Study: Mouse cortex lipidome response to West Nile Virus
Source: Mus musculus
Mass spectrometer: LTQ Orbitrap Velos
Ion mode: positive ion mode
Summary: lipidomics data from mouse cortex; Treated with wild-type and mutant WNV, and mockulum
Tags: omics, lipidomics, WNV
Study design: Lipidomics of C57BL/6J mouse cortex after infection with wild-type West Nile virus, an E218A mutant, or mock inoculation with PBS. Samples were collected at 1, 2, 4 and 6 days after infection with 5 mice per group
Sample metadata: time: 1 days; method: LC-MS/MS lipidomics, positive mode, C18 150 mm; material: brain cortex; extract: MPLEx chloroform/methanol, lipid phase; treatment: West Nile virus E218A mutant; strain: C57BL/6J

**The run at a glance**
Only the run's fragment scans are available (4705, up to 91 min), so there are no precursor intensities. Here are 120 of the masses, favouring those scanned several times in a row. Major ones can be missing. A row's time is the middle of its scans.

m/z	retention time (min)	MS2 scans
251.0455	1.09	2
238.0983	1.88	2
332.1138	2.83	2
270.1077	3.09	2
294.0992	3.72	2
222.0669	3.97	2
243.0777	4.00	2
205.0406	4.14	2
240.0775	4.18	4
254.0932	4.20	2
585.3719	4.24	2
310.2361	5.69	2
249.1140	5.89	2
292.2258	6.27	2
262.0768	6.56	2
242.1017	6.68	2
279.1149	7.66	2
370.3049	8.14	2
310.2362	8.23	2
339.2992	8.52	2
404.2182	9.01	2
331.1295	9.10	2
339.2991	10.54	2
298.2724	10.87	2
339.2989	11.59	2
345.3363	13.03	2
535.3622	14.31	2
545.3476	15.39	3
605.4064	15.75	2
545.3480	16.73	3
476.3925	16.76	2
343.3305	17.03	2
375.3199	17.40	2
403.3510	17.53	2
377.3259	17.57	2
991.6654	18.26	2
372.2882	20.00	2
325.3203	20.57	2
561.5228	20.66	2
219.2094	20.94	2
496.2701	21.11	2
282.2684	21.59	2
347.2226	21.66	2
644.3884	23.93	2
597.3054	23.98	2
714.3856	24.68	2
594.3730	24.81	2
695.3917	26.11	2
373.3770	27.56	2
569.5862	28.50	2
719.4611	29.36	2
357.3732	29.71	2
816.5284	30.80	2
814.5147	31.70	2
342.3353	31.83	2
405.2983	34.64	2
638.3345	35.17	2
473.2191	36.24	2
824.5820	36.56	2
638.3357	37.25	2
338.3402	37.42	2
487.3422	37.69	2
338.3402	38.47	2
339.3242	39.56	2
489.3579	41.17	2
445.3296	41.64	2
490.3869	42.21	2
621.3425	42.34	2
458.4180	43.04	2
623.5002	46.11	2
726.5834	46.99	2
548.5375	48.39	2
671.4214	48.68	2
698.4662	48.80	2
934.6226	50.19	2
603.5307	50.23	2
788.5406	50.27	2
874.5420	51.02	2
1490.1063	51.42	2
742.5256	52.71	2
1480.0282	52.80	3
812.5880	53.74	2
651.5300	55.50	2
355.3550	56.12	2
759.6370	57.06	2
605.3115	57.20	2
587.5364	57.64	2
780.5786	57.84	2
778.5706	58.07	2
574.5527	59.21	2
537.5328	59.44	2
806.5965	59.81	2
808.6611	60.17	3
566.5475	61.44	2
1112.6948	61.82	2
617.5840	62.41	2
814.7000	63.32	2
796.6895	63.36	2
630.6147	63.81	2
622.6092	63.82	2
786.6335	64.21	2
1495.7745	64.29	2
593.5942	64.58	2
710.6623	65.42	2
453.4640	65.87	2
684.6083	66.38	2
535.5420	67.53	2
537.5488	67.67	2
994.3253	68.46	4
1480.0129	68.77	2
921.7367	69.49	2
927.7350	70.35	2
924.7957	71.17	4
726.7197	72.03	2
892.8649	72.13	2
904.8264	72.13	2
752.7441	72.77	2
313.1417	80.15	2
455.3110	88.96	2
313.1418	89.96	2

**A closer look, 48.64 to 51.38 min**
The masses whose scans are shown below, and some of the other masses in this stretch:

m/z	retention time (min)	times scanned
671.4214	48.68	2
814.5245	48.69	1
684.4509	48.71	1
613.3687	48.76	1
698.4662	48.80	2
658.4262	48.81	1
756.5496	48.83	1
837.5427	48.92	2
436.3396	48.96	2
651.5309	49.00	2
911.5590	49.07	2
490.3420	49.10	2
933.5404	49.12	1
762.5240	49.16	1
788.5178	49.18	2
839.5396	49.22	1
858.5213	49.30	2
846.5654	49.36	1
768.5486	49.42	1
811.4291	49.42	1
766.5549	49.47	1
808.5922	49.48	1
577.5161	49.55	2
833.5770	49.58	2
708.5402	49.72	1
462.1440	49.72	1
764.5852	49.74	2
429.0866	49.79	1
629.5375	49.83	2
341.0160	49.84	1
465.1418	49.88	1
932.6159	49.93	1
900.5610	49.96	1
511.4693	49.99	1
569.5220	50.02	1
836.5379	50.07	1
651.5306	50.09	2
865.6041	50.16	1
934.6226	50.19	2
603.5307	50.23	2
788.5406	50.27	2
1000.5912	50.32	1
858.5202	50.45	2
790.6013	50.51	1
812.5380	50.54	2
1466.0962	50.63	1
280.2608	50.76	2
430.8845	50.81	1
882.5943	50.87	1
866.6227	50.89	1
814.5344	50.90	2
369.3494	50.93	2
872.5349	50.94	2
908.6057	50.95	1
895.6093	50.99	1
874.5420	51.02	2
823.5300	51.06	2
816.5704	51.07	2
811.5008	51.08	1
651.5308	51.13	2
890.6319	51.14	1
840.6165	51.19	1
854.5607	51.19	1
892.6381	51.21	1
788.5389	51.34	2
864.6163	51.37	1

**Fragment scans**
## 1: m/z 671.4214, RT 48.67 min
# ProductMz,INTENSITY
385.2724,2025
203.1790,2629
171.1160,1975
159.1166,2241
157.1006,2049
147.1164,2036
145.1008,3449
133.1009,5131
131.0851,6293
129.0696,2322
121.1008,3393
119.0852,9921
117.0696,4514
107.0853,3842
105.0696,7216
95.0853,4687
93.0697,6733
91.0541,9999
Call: Candidate ion formulas, none certain: C50H55O+, score 0.09. By mass alone: 171.1160 C13H15+, 159.1166 C12H15+, 157.1006 C12H13+, 147.1164 C11H15+, 145.1008 C11H13+, 133.1009 C10H13+, 131.0851 C10H11+, 129.0696 C10H9+, 121.1008 C9H13+, 119.0852 C9H11+, 117.0696 C9H9+, 107.0853 C8H11+, 105.0696 C8H9+, 95.0853 C7H11+, 93.0697 C7H9+, 91.0541 C7H7+.

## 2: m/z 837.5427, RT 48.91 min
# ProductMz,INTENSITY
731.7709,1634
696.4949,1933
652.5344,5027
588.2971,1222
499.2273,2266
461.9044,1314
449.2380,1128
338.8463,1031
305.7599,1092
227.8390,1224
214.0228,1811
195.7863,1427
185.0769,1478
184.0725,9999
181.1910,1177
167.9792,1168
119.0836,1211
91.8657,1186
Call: Ion formula probably C46H79NO10P+. The selected precursor is its M+1 isotope peak.

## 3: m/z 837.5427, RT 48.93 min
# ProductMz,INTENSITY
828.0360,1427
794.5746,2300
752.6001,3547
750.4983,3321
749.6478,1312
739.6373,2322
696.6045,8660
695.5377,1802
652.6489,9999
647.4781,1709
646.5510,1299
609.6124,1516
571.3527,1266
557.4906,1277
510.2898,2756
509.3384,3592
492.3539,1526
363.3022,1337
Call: Ion formula probably C46H79NO10P+. The selected precursor is its M+1 isotope peak.

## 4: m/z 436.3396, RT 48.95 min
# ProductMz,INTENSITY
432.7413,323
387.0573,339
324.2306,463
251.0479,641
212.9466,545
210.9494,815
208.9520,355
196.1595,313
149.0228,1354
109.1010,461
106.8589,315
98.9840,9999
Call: Ion formula probably C26H46NO4+. Some main peaks are unassigned, so the spectrum may be mixed.

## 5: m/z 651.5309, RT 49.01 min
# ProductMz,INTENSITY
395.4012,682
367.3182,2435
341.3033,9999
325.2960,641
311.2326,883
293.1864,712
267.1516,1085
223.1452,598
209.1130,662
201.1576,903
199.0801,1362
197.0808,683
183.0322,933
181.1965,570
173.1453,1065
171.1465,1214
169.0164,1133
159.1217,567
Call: Ion C43H71O4+, likely [M+H-H2O]+ of C43H72O5; structure open. A better scan would help confirm this. (p = 0.88).
Peak formulas, by exact mass: 197.0808: C10H13O4+; 341.3033: C21H41O3+; 367.3182: C23H43O3+

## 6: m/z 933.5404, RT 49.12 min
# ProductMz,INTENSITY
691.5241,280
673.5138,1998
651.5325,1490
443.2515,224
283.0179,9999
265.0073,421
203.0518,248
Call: [M+Na]+ of PI 40:6, C49H83O13P. (p = 0.98).
Peak formulas, by exact mass: 265.0073: C6H11NaO8P+; 283.0179: C6H13NaO9P+

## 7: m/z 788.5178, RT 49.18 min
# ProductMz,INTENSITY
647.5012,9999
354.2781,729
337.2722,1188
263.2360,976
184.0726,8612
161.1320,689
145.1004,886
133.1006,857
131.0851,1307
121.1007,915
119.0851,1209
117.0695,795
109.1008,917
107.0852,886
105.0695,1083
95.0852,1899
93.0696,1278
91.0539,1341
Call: The ion is C45H75NO8P+. (p = 1.00).
Peak formulas, by exact mass: 91.0539: C7H7+; 93.0696: C7H9+; 95.0852: C7H11+; 105.0695: C8H9+; 107.0852: C8H11+; 109.1008: C8H13+; 117.0695: C9H9+; 119.0851: C9H11+; 121.1007: C9H13+; 131.0851: C10H11+; 133.1006: C10H13+; 145.1004: C11H13+; 161.1320: C12H17+; 184.0726: C5H15NO4P+; 263.2360: C18H31O+; 337.2722: C21H37O3+; 354.2781: C24H36NO+; 647.5012: C43H67O4+

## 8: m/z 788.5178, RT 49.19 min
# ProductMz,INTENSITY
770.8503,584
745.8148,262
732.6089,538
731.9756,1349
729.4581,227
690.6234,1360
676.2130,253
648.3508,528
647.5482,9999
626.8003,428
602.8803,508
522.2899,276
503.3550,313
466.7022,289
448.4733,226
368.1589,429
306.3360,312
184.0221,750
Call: Ion formula probably C45H75NO8P+.

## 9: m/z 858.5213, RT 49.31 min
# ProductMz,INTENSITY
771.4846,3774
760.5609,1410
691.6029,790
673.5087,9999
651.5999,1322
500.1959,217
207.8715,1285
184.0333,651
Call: Tentatively the lipid PS 40:6 (C46H78NO10P, [M+Na]+). Another ion of the same compound would help confirm this. (p = 0.65)

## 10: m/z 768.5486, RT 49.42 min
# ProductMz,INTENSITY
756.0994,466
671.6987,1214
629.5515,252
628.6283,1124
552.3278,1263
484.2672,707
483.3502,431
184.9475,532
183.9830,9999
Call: Ion formula probably C43H79NO8P+. Some main peaks are unassigned, so the spectrum may be mixed.

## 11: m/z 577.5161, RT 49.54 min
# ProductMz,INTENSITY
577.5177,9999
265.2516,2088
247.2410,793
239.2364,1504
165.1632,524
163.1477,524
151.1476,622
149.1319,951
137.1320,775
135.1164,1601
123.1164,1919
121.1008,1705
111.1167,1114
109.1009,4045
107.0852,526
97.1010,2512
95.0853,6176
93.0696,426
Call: The ion is C37H69O4+. (p = 1.00). Likely class: Glycerolipids.
Peak formulas, by exact mass: 93.0696: C7H9+; 95.0853: C7H11+; 97.1010: C7H13+; 107.0852: C8H11+; 109.1009: C8H13+; 111.1167: C8H15+; 121.1008: C9H13+; 123.1164: C9H15+; 135.1164: C10H15+; 137.1320: C10H17+; 149.1319: C11H17+; 151.1476: C11H19+; 163.1477: C12H19+; 165.1632: C12H21+; 239.2364: C16H31O+; 247.2410: C18H31+; 265.2516: C18H33O+; 577.5177: precursor

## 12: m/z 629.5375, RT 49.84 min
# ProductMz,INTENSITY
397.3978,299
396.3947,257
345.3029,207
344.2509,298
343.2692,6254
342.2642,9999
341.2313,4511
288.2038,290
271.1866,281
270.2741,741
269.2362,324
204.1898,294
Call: Ion formula probably C41H71O4+. The selected precursor is its M+2 isotope peak.

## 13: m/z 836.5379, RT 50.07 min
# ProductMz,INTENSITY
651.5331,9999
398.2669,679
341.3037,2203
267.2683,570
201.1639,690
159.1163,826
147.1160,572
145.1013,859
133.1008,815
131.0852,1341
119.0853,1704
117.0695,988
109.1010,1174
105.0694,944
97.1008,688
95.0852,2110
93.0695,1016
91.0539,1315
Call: Fragments are those of a phosphatidylserine. Mass fits PS 40:6, C46H78NO10P, as [M+H]+.
Peak formulas, by exact mass: 91.0539: C7H7+; 93.0695: C7H9+; 95.0852: C7H11+; 97.1008: C7H13+; 105.0694: C8H9+; 109.1010: C8H13+; 117.0695: C9H9+; 119.0853: C9H11+; 131.0852: C10H11+; 133.1008: C10H13+; 145.1013: C11H13+; 147.1160: C11H15+; 159.1163: C12H15+; 201.1639: C15H21+; 267.2683: C18H35O+; 341.3037: C21H41O3+

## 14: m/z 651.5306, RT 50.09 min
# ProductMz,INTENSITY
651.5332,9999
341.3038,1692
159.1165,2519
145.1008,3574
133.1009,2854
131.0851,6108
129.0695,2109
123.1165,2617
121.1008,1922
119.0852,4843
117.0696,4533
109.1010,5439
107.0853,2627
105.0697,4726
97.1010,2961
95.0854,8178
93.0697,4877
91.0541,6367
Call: The ion is C43H71O4+. (p = 0.97). Likely class: Glycerolipids.
Peak formulas, by exact mass: 91.0541: C7H7+; 93.0697: C7H9+; 95.0854: C7H11+; 97.1010: C7H13+; 105.0697: C8H9+; 107.0853: C8H11+; 109.1010: C8H13+; 117.0696: C9H9+; 119.0852: C9H11+; 121.1008: C9H13+; 123.1165: C9H15+; 129.0695: C10H9+; 131.0851: C10H11+; 133.1009: C10H13+; 145.1008: C11H13+; 159.1165: C12H15+; 341.3038: C21H41O3+; 651.5332: precursor

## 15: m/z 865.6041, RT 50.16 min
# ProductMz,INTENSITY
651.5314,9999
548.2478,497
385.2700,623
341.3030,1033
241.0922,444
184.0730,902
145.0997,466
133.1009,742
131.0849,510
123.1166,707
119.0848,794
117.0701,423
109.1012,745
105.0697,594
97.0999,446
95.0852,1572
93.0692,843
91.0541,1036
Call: By mass alone: 133.1009 C10H13+, 131.0849 C10H11+, 123.1166 C9H15+, 119.0848 C9H11+, 109.1012 C8H13+, 105.0697 C8H9+, 95.0852 C7H11+, 93.0692 C7H9+, 91.0541 C7H7+.

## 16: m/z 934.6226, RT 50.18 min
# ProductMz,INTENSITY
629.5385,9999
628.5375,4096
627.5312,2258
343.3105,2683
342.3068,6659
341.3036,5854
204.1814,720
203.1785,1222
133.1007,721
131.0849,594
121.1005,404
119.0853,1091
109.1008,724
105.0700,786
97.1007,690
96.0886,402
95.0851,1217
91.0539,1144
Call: By mass alone: 133.1007 C10H13+, 131.0849 C10H11+, 119.0853 C9H11+, 109.1008 C8H13+, 105.0700 C8H9+, 97.1007 C7H13+, 95.0851 C7H11+, 91.0539 C7H7+.

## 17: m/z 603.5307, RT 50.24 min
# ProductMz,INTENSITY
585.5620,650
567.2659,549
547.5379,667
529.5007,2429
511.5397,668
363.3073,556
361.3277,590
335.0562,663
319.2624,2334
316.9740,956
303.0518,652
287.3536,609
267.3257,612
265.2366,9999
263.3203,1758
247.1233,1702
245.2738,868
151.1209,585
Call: The ion is C39H71O4+. A better scan would help confirm this.

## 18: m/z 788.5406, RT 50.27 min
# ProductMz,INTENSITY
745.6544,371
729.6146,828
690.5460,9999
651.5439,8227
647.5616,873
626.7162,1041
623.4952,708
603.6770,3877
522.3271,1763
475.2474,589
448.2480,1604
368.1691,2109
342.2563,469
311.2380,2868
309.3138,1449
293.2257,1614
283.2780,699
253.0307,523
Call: Ion formula probably C42H79NO10P+.

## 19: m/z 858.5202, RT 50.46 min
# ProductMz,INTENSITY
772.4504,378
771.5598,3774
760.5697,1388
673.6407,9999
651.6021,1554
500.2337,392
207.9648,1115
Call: The ion is C46H78NNaO10P+. A better scan would help confirm this. Some main peaks are unassigned, so the spectrum may be mixed.

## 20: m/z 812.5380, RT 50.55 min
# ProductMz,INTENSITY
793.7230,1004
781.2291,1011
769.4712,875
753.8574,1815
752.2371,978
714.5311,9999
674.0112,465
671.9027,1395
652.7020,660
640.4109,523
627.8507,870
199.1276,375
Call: Ion C44H79NO10P+, likely [M+H]+ of C44H78NO10P; structure open. (p = 0.91). Likely class: Glycerophospholipids. A better scan would help confirm this.
Peak formulas, by exact mass: 714.5311: C43H72NO7+

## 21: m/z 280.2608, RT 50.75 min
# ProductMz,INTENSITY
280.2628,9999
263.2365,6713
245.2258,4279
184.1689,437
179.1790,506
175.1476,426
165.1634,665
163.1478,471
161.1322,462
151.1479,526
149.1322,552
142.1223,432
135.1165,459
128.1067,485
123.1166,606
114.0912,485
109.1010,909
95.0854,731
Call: The ion is C18H34NO+. (p = 1.00).
Peak formulas, by exact mass: 95.0854: C7H11+; 109.1010: C8H13+; 114.0912: C6H12NO+; 123.1166: C9H15+; 128.1067: C7H14NO+; 135.1165: C10H15+; 142.1223: C8H16NO+; 149.1322: C11H17+; 151.1479: C11H19+; 163.1478: C12H19+; 165.1634: C12H21+; 179.1790: C13H23+; 184.1689: C11H22NO+; 245.2258: C18H29+; 263.2365: C18H31O+; 280.2628: precursor

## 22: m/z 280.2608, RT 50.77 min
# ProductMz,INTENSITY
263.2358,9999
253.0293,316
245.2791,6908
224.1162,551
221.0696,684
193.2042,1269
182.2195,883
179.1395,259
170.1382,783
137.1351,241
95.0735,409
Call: The ion is C18H34NO+. A better scan would help confirm this. (p = 0.98).
Peak formulas, by exact mass: 263.2358: C18H31O+

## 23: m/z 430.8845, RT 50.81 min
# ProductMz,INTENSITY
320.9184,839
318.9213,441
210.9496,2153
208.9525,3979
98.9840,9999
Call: Reads as inorganic or metal-containing ion. (p = 0.80)

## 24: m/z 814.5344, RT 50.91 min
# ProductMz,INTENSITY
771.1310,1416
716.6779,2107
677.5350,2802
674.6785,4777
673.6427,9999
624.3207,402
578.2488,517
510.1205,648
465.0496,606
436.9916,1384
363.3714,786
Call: The ion is C47H77NO8P+. A better scan would help confirm this. Some main peaks are unassigned, so the spectrum may be mixed.

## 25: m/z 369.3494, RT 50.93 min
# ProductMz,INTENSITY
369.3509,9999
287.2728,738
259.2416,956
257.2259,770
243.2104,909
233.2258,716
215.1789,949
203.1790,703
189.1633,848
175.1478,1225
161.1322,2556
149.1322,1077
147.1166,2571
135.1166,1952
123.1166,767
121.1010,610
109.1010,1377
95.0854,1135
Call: The ion is C27H45+. (p = 1.00).
Peak formulas, by exact mass: 95.0854: C7H11+; 109.1010: C8H13+; 121.1010: C9H13+; 123.1166: C9H15+; 135.1166: C10H15+; 147.1166: C11H15+; 149.1322: C11H17+; 161.1322: C12H17+; 175.1478: C13H19+; 189.1633: C14H21+; 203.1790: C15H23+; 215.1789: C16H23+; 233.2258: C17H29+; 243.2104: C18H27+; 257.2259: C19H29+; 259.2416: C19H31+; 287.2728: C21H35+; 369.3509: precursor

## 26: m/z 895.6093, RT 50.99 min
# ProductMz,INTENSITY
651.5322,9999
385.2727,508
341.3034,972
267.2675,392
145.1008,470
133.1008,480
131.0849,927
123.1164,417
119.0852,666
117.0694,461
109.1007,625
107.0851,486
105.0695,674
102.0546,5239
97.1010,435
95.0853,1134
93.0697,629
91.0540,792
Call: Tentatively the lipid PS 43:6 (C49H84NO10P, [M+NH4]+). (p = 0.66).
Peak formulas, by exact mass: 91.0540: C7H7+; 93.0697: C7H9+; 95.0853: C7H11+; 97.1010: C7H13+; 102.0546: C4H8NO2+; 105.0695: C8H9+; 107.0851: C8H11+; 109.1007: C8H13+; 117.0694: C9H9+; 119.0852: C9H11+; 123.1164: C9H15+; 131.0849: C10H11+; 133.1008: C10H13+; 145.1008: C11H13+; 341.3034: C21H41O3+; 385.2727: C25H37O3+

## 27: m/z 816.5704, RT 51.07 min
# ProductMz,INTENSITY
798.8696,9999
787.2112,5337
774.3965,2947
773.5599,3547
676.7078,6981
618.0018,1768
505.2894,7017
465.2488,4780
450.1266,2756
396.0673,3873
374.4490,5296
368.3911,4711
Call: Ion formula probably C44H83NO10P+. A better scan would help confirm this.

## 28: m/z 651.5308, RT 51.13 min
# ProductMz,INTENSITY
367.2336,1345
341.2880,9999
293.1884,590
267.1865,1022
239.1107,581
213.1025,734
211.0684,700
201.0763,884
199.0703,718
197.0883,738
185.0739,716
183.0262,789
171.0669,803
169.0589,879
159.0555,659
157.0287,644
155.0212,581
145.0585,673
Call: The ion is C43H71O4+. A better scan would help confirm this. Some main peaks are unassigned, so the spectrum may be mixed.

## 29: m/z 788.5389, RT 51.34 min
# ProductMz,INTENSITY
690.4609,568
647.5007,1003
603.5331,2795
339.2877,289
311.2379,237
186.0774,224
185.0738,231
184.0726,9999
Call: Ion C42H79NO10P+, likely [M+H]+ of C42H78NO10P; structure open. (p = 0.95).
Peak formulas, by exact mass: 184.0726: C5H15NO4P+; 603.5331: C39H71O4+; 647.5007: C36H72O7P+

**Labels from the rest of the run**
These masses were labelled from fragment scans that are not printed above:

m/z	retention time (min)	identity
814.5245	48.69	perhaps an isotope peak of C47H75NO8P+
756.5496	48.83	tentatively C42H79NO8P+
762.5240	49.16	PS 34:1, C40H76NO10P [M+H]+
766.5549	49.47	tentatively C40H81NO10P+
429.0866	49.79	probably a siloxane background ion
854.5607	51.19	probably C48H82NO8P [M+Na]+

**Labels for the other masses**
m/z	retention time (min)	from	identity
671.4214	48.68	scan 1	not assigned
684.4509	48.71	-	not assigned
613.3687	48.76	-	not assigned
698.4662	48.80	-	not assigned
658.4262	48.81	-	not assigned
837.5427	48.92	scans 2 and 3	perhaps an isotope peak of C46H79NO10P+
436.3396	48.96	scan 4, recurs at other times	tentatively C26H46NO4+ (the spectrum may be mixed) (perhaps background, or a peak's tail)
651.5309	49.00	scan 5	probably C43H72O5 [M+H-H2O]+
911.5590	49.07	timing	probably [M+H]+ of the molecule that gives 933.5404 (PI 40:6)
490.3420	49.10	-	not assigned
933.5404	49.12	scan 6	PI 40:6, C49H83O13P [M+Na]+
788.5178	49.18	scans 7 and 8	C45H75NO8P+
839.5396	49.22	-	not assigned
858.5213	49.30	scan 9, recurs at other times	tentatively PS 40:6, C46H78NO10P [M+Na]+ (perhaps background, or a peak's tail)
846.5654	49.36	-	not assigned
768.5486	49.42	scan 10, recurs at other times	tentatively C43H79NO8P+ (the spectrum may be mixed) (perhaps background, or a peak's tail)
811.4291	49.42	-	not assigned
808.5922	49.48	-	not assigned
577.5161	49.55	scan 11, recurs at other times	C37H69O4+ (perhaps background, or a peak's tail)
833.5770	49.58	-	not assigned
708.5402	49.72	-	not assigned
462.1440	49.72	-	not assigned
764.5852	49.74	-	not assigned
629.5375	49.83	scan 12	perhaps an isotope peak of C41H71O4+
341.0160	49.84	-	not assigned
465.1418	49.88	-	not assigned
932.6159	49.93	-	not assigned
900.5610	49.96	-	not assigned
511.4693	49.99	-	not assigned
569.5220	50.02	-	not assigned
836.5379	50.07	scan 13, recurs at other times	PS 40:6, C46H78NO10P [M+H]+ (perhaps background, or a peak's tail)
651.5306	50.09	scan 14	C43H71O4+
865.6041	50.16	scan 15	not assigned
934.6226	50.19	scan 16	not assigned
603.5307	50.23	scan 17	probably C39H71O4+
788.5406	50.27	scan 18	tentatively C42H79NO10P+
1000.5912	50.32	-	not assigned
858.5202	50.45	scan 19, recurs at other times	probably C46H78NNaO10P+ (the spectrum may be mixed) (perhaps background, or a peak's tail)
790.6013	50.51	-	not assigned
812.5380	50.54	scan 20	probably C44H78NO10P [M+H]+
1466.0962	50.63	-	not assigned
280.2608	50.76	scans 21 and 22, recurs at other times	C18H34NO+ (perhaps background, or a peak's tail)
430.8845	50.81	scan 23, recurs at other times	probably an inorganic or metal-containing ion (perhaps background, or a peak's tail)
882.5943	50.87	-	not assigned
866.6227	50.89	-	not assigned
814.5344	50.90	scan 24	probably C47H77NO8P+ (the spectrum may be mixed)
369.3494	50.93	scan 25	C27H45+
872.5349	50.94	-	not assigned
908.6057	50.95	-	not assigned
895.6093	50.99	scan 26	tentatively PS 43:6, C49H84NO10P [M+NH4]+
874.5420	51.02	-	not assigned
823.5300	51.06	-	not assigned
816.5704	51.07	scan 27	tentatively C44H83NO10P+
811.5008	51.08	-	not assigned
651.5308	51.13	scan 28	probably C43H71O4+ (the spectrum may be mixed)
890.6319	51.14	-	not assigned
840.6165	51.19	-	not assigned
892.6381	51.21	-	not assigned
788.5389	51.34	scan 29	probably C42H78NO10P [M+H]+
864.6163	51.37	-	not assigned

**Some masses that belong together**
- At 49.12 min, 2 masses probably come from one molecule, PI 40:6 (C49H83O13P): 933.5404 [M+Na]+ and 911.5590 [M+H]+.